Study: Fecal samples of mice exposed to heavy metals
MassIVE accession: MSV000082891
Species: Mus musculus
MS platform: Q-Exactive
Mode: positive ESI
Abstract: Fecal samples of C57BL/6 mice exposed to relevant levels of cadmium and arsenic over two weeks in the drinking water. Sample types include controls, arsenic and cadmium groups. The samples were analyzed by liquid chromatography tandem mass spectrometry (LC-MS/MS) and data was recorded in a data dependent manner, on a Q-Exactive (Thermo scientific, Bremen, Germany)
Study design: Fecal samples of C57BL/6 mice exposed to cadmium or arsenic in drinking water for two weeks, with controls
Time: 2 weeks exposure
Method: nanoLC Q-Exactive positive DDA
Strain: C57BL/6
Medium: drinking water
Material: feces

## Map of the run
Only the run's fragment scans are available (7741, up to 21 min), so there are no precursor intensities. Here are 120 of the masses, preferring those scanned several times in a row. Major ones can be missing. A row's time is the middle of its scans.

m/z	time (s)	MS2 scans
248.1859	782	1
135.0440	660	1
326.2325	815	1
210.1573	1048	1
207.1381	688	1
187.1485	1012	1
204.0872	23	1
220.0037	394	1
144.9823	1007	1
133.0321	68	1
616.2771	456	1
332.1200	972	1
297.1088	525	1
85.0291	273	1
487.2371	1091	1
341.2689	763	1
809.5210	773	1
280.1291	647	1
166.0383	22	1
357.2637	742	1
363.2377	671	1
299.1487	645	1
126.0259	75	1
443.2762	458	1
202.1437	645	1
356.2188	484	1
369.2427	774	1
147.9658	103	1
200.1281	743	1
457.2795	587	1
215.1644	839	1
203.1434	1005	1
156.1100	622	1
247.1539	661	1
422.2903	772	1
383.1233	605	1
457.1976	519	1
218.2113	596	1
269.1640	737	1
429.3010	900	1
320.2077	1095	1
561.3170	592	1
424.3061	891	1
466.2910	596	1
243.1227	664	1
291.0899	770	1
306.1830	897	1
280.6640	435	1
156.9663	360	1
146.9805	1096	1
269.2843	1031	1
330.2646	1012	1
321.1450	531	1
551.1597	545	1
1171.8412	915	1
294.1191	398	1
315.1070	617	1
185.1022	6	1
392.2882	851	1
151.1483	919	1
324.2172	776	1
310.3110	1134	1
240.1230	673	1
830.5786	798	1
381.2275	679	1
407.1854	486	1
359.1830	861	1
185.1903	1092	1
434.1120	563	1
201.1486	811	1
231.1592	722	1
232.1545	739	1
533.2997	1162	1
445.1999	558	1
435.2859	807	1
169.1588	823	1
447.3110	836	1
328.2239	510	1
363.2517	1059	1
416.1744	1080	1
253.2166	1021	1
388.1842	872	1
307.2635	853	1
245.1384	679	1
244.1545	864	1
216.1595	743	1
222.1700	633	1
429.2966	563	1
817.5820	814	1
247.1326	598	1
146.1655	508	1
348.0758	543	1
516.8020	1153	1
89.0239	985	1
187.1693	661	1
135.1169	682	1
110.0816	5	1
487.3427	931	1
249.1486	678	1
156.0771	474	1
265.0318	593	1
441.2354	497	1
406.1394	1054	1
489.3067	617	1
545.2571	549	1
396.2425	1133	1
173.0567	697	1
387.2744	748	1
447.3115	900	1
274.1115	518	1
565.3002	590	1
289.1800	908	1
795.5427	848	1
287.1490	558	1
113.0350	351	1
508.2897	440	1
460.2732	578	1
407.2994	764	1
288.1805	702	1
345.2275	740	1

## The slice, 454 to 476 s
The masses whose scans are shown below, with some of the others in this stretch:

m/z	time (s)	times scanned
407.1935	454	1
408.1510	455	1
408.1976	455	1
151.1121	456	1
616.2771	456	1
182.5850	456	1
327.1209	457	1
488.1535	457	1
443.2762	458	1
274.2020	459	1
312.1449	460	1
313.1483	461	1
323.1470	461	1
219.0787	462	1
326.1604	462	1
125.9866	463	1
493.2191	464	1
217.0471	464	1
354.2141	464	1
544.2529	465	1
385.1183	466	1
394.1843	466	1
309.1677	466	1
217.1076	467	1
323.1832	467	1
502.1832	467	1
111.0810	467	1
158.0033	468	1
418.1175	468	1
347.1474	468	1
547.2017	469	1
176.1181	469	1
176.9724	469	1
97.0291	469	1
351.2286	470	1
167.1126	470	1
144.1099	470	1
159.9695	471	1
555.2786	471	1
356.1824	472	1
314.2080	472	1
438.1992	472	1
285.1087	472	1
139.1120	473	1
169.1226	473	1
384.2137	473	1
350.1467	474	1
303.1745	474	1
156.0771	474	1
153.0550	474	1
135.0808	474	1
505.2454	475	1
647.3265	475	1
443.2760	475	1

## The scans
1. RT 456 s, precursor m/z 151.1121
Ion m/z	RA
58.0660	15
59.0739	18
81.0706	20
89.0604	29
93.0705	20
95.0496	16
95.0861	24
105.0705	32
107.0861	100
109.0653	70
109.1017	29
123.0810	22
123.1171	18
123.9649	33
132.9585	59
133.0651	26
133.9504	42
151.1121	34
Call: The ion is C10H15O+. (p = 0.98).
Peak formulas, by exact mass: 151.1121 precursor; 123.1171 C9H15+ (loss of CO); 123.0810 C8H11O+ (loss of C2H4); 109.1017 C8H13+ (loss of C2H2O); 109.0653 C7H9O+ (loss of C3H6); 107.0861 C8H11+ (loss of C2H4O); 105.0705 C8H9+ (loss of C2H6O); 95.0861 C7H11+ (loss of C3H4O); 95.0496 C6H7O+ (loss of C4H8); 93.0705 C7H9+ (loss of C3H6O); 81.0706 C6H9+ (loss of C4H6O)

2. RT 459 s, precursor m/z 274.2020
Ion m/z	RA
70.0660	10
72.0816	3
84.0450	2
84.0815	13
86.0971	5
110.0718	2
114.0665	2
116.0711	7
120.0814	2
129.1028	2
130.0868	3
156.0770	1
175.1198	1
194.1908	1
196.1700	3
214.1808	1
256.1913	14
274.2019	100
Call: Likely formula C14H27NO4 ([M+H]+, ion C14H28NO4+). (p = 0.81).
Peak formulas, by exact mass: 274.2019 precursor; 256.1913 C14H26NO3+ (loss of H2O); 214.1808 C12H24NO2+ (loss of C2H4O2); 196.1700 C12H22NO+ (loss of C2H6O3); 194.1908 C13H24N+ (loss of CH4O4); 130.0868 C6H12NO2+; 120.0814 C8H10N+; 116.0711 C5H10NO2+; 86.0971 C5H12N+; 84.0815 C5H10N+; 84.0450 C4H6NO+; 72.0816 C4H10N+; 70.0660 C4H8N+
Ranked candidates for C14H27NO4 [M+H]+: 11% 2-(nonylamino)pentanedioic acid, CCCCCCCCCNC(CCC(=O)O)C(=O)O; 89% something else

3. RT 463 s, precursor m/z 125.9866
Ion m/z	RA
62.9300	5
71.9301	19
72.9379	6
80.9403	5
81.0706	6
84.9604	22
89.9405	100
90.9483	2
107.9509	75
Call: Reads as inorganic or metal-containing ion. (p = 0.80)

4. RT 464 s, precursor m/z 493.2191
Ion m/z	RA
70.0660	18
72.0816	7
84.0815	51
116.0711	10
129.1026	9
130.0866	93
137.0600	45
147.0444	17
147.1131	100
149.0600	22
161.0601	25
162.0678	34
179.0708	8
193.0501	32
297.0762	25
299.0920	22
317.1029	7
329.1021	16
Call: Low-mass fragments fit 147.1131 C6H15N2O2+, 116.0711 C5H10NO2+, 84.0815 C5H10N+, 72.0816 C4H10N+, 70.0660 C4H8N+. Formula candidates: C24H33N2O9+, score 0.20. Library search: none.

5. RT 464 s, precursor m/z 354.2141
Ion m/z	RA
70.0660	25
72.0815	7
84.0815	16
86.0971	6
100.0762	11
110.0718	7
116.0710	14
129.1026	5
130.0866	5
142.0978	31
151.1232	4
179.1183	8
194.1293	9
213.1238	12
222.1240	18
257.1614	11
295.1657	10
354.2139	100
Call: Likely formula C16H27N5O4 ([M+H]+, ion C16H28N5O4+). (p = 0.98).
Peak formulas, by exact mass: 354.2139 precursor; 295.1657 C15H23N2O4+ (loss of CH5N3); 257.1614 C11H21N4O3+ (loss of C5H7NO); 222.1240 C11H16N3O2+; 213.1238 C10H17N2O3+; 194.1293 C10H16N3O+; 179.1183 C10H15N2O+; 151.1232 C9H15N2+; 142.0978 C6H12N3O+; 130.0866 C6H12NO2+; 129.1026 C6H13N2O+; 116.0710 C5H10NO2+; 110.0718 C5H8N3+; 100.0762 C5H10NO+; 86.0971 C5H12N+; 84.0815 C5H10N+; 72.0815 C4H10N+; 70.0660 C4H8N+

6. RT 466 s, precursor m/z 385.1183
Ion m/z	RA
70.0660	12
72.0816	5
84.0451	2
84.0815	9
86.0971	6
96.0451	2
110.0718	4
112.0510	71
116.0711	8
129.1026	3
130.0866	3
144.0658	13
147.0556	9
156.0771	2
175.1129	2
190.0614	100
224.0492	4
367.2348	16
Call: Low-mass fragments fit 144.0658 C6H10NO3+, 116.0711 C5H10NO2+, 86.0971 C5H12N+, 84.0815 C5H10N+, 70.0660 C4H8N+. Formula candidates: C15H21N4O6S+, score 0.17. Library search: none.

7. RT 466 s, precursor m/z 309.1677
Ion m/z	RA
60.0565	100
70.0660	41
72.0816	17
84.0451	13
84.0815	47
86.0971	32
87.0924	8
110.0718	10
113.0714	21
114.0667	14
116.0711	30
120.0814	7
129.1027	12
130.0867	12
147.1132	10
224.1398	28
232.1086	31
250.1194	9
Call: Low-mass fragments fit 147.1132 C6H15N2O2+, 120.0814 C8H10N+, 116.0711 C5H10NO2+, 113.0714 C5H9N2O+, 87.0924 C4H11N2+, 86.0971 C5H12N+, 84.0815 C5H10N+, 84.0451 C4H6NO+, 72.0816 C4H10N+, 70.0660 C4H8N+. Formula candidates: C13H21N6O3+, score 0.21. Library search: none.

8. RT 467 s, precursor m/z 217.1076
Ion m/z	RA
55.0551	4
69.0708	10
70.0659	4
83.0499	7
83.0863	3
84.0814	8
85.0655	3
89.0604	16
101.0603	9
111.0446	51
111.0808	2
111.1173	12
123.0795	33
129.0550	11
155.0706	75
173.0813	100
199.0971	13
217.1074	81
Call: The ion is C10H17O5+. (p = 0.93).
Peak formulas, by exact mass: 217.1074 precursor; 199.0971 C10H15O4+ (loss of H2O); 173.0813 C8H13O4+ (loss of C2H4O); 155.0706 C8H11O3+ (loss of C2H6O2); 129.0550 C6H9O3+ (loss of C4H8O2); 111.1173 C8H15+; 111.0446 C6H7O2+; 101.0603 C5H9O2+; 89.0604 C4H9O2+; 83.0499 C5H7O+; 69.0708 C5H9+

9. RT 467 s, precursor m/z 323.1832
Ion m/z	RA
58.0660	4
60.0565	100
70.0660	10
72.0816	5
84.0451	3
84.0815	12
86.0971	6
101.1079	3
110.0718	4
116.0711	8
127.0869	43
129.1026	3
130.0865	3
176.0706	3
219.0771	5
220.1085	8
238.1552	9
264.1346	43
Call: Low-mass fragments fit 116.0711 C5H10NO2+, 86.0971 C5H12N+, 84.0815 C5H10N+, 70.0660 C4H8N+. Formula: undetermined. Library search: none.

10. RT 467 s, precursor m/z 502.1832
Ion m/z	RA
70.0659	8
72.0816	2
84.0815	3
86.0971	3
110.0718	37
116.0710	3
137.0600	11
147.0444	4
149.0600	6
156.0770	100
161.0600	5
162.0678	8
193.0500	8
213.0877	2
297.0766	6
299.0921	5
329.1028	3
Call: Low-mass fragments fit 156.0770 C6H10N3O2+, 70.0659 C4H8N+. Formula candidates: C24H28N3O9+, score 0.08. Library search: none.

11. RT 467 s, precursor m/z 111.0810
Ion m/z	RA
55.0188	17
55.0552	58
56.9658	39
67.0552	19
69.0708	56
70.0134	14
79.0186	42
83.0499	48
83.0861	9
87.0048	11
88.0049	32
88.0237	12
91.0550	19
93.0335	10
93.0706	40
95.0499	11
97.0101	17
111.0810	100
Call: The ion is C7H11O+. (p = 0.97).
Peak formulas, by exact mass: 111.0810 precursor; 95.0499 C6H7O+ (loss of CH4); 93.0706 C7H9+ (loss of H2O); 83.0861 C6H11+ (loss of CO); 83.0499 C5H7O+ (loss of C2H4); 69.0708 C5H9+ (loss of C2H2O); 67.0552 C5H7+ (loss of C2H4O); 55.0552 C4H7+ (loss of C3H4O); 55.0188 C3H3O+ (loss of C4H8)

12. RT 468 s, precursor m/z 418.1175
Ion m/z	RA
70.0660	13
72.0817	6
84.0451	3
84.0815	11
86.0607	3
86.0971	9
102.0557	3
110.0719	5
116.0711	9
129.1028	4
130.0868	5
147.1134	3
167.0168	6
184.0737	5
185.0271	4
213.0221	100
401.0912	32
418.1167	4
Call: Precursor loses NH3 to 401.0912. Low-mass fragments fit 116.0711 C5H10NO2+, 86.0971 C5H12N+, 84.0815 C5H10N+, 72.0817 C4H10N+, 70.0660 C4H8N+. Formula candidates: C20H21ClN3O5+, score 0.25; C24H17N3NaO3+, score 0.09. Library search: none.

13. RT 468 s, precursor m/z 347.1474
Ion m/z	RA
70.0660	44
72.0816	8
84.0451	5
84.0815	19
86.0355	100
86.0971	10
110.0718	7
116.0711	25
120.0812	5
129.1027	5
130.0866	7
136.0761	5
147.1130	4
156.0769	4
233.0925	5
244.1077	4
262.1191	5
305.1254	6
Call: Low-mass fragments fit 120.0812 C8H10N+, 116.0711 C5H10NO2+, 86.0971 C5H12N+, 84.0815 C5H10N+, 84.0451 C4H6NO+, 72.0816 C4H10N+, 70.0660 C4H8N+. Formula: undetermined. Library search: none.

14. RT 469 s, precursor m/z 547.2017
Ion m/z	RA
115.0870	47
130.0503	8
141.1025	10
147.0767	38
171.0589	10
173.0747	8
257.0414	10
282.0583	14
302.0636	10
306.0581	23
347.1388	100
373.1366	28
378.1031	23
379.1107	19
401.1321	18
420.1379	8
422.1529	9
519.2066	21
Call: Precursor loses CO to 519.2066. Low-mass fragments fit 147.0767 C5H11N2O3+, 130.0503 C5H8NO3+, 115.0870 C5H11N2O+. Formula: undetermined. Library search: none.

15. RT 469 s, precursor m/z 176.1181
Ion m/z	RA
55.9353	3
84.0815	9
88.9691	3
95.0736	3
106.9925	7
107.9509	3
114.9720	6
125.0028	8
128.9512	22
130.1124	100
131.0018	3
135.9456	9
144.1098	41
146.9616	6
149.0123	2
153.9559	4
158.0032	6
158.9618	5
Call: Precursor loses CH2O2 to 130.1124. Low-mass fragments fit 84.0815 C5H10N+. Formula: undetermined. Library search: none.

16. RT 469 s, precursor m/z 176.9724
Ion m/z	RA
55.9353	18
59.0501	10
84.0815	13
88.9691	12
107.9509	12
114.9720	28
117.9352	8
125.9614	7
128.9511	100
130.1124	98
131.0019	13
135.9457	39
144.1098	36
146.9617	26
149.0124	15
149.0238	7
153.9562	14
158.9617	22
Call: Reads as inorganic or metal-containing ion. A better scan would help confirm this. (p = 0.78)

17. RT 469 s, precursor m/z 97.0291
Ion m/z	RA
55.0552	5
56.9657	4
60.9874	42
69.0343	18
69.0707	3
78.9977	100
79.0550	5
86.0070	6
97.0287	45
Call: Tentative composition C5H5O2+. May be an in-source fragment.

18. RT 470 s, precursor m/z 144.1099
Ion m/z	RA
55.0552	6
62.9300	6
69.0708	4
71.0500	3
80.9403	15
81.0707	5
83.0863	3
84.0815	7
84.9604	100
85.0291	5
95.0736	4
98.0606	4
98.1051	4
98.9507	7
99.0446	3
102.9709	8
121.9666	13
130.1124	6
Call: Tentative composition C8H15O2+. The selected precursor is its M+1 isotope peak.

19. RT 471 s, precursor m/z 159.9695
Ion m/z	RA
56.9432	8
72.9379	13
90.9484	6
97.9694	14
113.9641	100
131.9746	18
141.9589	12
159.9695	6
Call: Reads as inorganic or metal-containing ion. (p = 0.80)

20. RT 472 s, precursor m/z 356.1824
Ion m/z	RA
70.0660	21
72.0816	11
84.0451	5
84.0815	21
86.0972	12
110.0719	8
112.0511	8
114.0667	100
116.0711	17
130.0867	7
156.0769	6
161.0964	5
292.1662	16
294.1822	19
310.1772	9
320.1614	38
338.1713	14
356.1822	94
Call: The ion is C16H26N3O6+. (p = 0.98).
Peak formulas, by exact mass: 356.1822 precursor; 338.1713 C16H24N3O5+ (loss of H2O); 320.1614 C16H22N3O4+ (loss of 2 H2O); 310.1772 C15H24N3O4+ (loss of CH2O2); 294.1822 C15H24N3O3+ (loss of CH2O3); 292.1662 C15H22N3O3+ (loss of CH2O2 + H2O); 161.0964 C11H13O+; 156.0769 C6H10N3O2+; 130.0867 C6H12NO2+; 114.0667 C4H8N3O+; 112.0511 C4H6N3O+; 110.0719 C5H8N3+; 86.0972 C5H12N+; 84.0815 C5H10N+; 84.0451 C4H6NO+; 72.0816 C4H10N+; 70.0660 C4H8N+

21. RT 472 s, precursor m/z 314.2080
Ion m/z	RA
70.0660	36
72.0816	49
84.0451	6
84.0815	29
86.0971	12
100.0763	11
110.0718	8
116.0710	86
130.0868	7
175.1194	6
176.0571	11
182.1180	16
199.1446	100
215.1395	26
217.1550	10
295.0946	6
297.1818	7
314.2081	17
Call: Likely formula C15H27N3O4 ([M+H]+, ion C15H28N3O4+). (p = 0.99).
Peak formulas, by exact mass: 314.2081 precursor; 297.1818 C15H25N2O4+ (loss of NH3); 217.1550 C10H21N2O3+ (loss of C5H7NO); 215.1395 C10H19N2O3+ (loss of C5H9NO); 199.1446 C10H19N2O2+; 182.1180 C10H16NO2+; 130.0868 C6H12NO2+; 116.0710 C5H10NO2+; 110.0718 C5H8N3+; 100.0763 C5H10NO+; 86.0971 C5H12N+; 84.0815 C5H10N+; 84.0451 C4H6NO+; 72.0816 C4H10N+; 70.0660 C4H8N+

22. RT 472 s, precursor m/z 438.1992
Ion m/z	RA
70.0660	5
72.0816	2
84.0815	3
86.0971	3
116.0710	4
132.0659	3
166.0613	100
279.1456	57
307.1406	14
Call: Low-mass fragments fit 70.0660 C4H8N+. Formula: undetermined. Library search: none.

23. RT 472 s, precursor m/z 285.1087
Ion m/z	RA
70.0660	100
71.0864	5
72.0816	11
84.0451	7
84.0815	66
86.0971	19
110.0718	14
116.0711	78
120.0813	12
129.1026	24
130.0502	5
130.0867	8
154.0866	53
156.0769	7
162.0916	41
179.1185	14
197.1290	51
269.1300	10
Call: Formula candidates: C12H17N2O6+, score 0.63. The first would be C12H16N2O6 as [M+H]+. Under C12H17N2O6+: fragments: 197.1290 C10H17N2O2+, 179.1185 C10H15N2O+, 162.0916 C10H12NO+, 154.0866 C8H12NO2+, 130.0867 C6H12NO2+, 130.0502 C5H8NO3+, 129.1026 C6H13N2O+, 120.0813 C8H10N+, 116.0711 C5H10NO2+, 86.0971 C5H12N+, 84.0815 C5H10N+, 84.0451 C4H6NO+, 72.0816 C4H10N+, 71.0864 C5H11+, 70.0660 C4H8N+. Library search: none.

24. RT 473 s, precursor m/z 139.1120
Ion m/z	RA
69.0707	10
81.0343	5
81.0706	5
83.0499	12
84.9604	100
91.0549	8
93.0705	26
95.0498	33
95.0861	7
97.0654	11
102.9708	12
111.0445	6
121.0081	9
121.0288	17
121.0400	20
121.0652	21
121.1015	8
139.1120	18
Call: The ion is C9H15O+. Much of the strong signal is not assigned to this ion.

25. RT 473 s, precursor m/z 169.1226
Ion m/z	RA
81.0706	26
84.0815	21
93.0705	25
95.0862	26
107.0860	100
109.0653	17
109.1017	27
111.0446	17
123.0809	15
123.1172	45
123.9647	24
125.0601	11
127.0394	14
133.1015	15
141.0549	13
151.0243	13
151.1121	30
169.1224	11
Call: Precursor loses H2O to 151.1121, 2 H2O to 133.1015, CH2O2 to 123.1172, C2H4O2 to 109.1017. Low-mass fragments fit 123.1172 C9H15+, 109.1017 C8H13+, 107.0860 C8H11+, 95.0862 C7H11+, 93.0705 C7H9+, 81.0706 C6H9+. Formula: undetermined. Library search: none.

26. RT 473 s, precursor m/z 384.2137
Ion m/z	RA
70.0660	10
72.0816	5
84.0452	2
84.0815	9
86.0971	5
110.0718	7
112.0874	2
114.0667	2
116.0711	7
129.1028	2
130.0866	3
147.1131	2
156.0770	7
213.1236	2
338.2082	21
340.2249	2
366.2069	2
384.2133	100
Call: Likely formula C18H29N3O6 ([M+H]+, ion C18H30N3O6+). (p = 0.73).
Peak formulas, by exact mass: 384.2133 precursor; 340.2249 C17H30N3O4+ (loss of CO2); 338.2082 C17H28N3O4+ (loss of CH2O2); 213.1236 C10H17N2O3+; 156.0770 C6H10N3O2+; 147.1131 C6H15N2O2+; 130.0866 C6H12NO2+; 129.1028 C6H13N2O+; 116.0711 C5H10NO2+; 114.0667 C4H8N3O+; 112.0874 C5H10N3+; 110.0718 C5H8N3+; 86.0971 C5H12N+; 84.0815 C5H10N+; 84.0452 C4H6NO+; 72.0816 C4H10N+; 70.0660 C4H8N+
Ranked candidates for C18H29N3O6 [M+H]+: 19% CCCNC(=O)C1OC1C(=O)NC(C(=O)N1CCCC1C(=O)O)C(C)CC; 81% something else

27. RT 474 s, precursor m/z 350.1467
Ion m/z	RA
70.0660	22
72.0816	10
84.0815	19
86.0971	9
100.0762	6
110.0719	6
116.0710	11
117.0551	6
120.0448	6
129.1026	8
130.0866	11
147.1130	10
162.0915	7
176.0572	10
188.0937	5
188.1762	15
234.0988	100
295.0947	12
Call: Low-mass fragments fit 147.1130 C6H15N2O2+, 117.0551 C5H9O3+, 116.0710 C5H10NO2+, 86.0971 C5H12N+, 84.0815 C5H10N+, 72.0816 C4H10N+, 70.0660 C4H8N+. Formula candidates: C15H20N5O5+, score 0.41. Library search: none.

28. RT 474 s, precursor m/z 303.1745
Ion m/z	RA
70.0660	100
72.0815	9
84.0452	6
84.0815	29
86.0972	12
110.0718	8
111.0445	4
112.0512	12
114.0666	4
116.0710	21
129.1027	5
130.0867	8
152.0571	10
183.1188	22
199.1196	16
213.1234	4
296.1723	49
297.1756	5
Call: Low-mass fragments fit 116.0710 C5H10NO2+, 86.0972 C5H12N+, 84.0815 C5H10N+, 84.0452 C4H6NO+, 72.0815 C4H10N+, 70.0660 C4H8N+. Formula: undetermined. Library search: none.

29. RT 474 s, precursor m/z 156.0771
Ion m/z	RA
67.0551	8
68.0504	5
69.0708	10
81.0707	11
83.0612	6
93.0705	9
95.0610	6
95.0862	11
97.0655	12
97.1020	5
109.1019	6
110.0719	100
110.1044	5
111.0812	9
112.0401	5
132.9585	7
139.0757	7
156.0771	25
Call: Tentatively histidine, NC(Cc1c[nH]cn1)C(=O)O or a related isomer (C6H9N3O2, [M+H]+). (p = 0.62).
Peak formulas, by exact mass: 156.0771 precursor; 112.0401 C5H6NO2+ (loss of CH4N2); 110.0719 C5H8N3+ (loss of CH2O2); 95.0610 C5H7N2+ (loss of CH3NO2); 83.0612 C4H7N2+ (loss of C2H3NO2); 69.0708 C5H9+ (loss of CHN3O2); 68.0504 C4H6N+ (loss of C2H4N2O2); 67.0551 C5H7+ (loss of CH3N3O2)
Ranked candidates for C6H9N3O2 [M+H]+: 23% histidine, NC(Cc1c[nH]cn1)C(=O)O; 77% something else

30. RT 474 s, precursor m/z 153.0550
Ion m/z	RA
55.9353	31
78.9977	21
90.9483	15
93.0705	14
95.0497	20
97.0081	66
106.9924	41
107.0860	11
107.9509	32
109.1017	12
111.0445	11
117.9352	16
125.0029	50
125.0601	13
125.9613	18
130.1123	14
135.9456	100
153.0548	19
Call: The ion is C8H9O3+. Another ion of the same compound would help confirm this. Much of the strong signal is not assigned to this ion.

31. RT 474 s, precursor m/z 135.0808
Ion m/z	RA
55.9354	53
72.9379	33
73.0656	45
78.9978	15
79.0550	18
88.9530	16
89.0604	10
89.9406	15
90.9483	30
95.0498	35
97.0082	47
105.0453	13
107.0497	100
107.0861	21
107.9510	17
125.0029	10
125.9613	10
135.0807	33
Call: The ion is C9H11O+.

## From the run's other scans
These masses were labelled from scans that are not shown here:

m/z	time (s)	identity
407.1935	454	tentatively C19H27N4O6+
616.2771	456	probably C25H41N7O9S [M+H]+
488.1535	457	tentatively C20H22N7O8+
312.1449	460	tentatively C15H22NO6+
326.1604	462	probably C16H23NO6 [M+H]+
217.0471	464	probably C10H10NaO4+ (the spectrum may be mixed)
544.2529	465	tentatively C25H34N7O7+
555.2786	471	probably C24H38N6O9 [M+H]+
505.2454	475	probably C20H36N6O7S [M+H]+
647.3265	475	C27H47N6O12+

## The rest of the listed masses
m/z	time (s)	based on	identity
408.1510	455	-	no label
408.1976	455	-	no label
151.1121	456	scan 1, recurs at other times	C10H15O+ (perhaps background, or a peak's tail)
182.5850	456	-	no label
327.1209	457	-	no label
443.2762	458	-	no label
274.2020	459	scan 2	probably C14H27NO4 [M+H]+
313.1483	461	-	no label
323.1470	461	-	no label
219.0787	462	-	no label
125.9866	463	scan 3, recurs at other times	probably an inorganic or metal-containing ion (perhaps background, or a peak's tail)
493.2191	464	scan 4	no label
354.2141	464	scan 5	probably C16H27N5O4 [M+H]+
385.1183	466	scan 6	no label
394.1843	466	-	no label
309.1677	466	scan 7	no label
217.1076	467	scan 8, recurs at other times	C10H17O5+ (perhaps background, or a peak's tail)
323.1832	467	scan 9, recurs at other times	no label (perhaps background, or a peak's tail)
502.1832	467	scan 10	no label
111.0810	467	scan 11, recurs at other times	C7H11O+ (perhaps background, or a peak's tail)
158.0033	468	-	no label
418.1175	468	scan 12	no label
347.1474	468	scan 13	no label
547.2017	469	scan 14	no label
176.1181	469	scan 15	no label
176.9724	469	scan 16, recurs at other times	probably an inorganic or metal-containing ion (perhaps background, or a peak's tail)
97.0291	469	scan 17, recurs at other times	tentatively C5H5O2+ (perhaps background, or a peak's tail)
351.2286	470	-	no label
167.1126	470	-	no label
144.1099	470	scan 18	perhaps an isotope peak of C8H15O2+
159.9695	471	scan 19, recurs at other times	probably an inorganic or metal-containing ion (perhaps background, or a peak's tail)
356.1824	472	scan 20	C16H26N3O6+
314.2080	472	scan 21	probably C15H27N3O4 [M+H]+
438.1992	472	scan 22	no label
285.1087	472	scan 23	no label
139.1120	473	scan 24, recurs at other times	probably C9H15O+ (the spectrum may be mixed) (perhaps background, or a peak's tail)
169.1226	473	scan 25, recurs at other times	no label (perhaps background, or a peak's tail)
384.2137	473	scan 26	probably C18H29N3O6 [M+H]+
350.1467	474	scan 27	no label
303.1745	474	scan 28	no label
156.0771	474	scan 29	tentatively histidine or an isomer, C6H9N3O2 [M+H]+
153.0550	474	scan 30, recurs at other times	probably C8H9O3+ (the spectrum may be mixed) (perhaps background, or a peak's tail)
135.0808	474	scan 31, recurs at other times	probably C9H11O+ (perhaps background, or a peak's tail)
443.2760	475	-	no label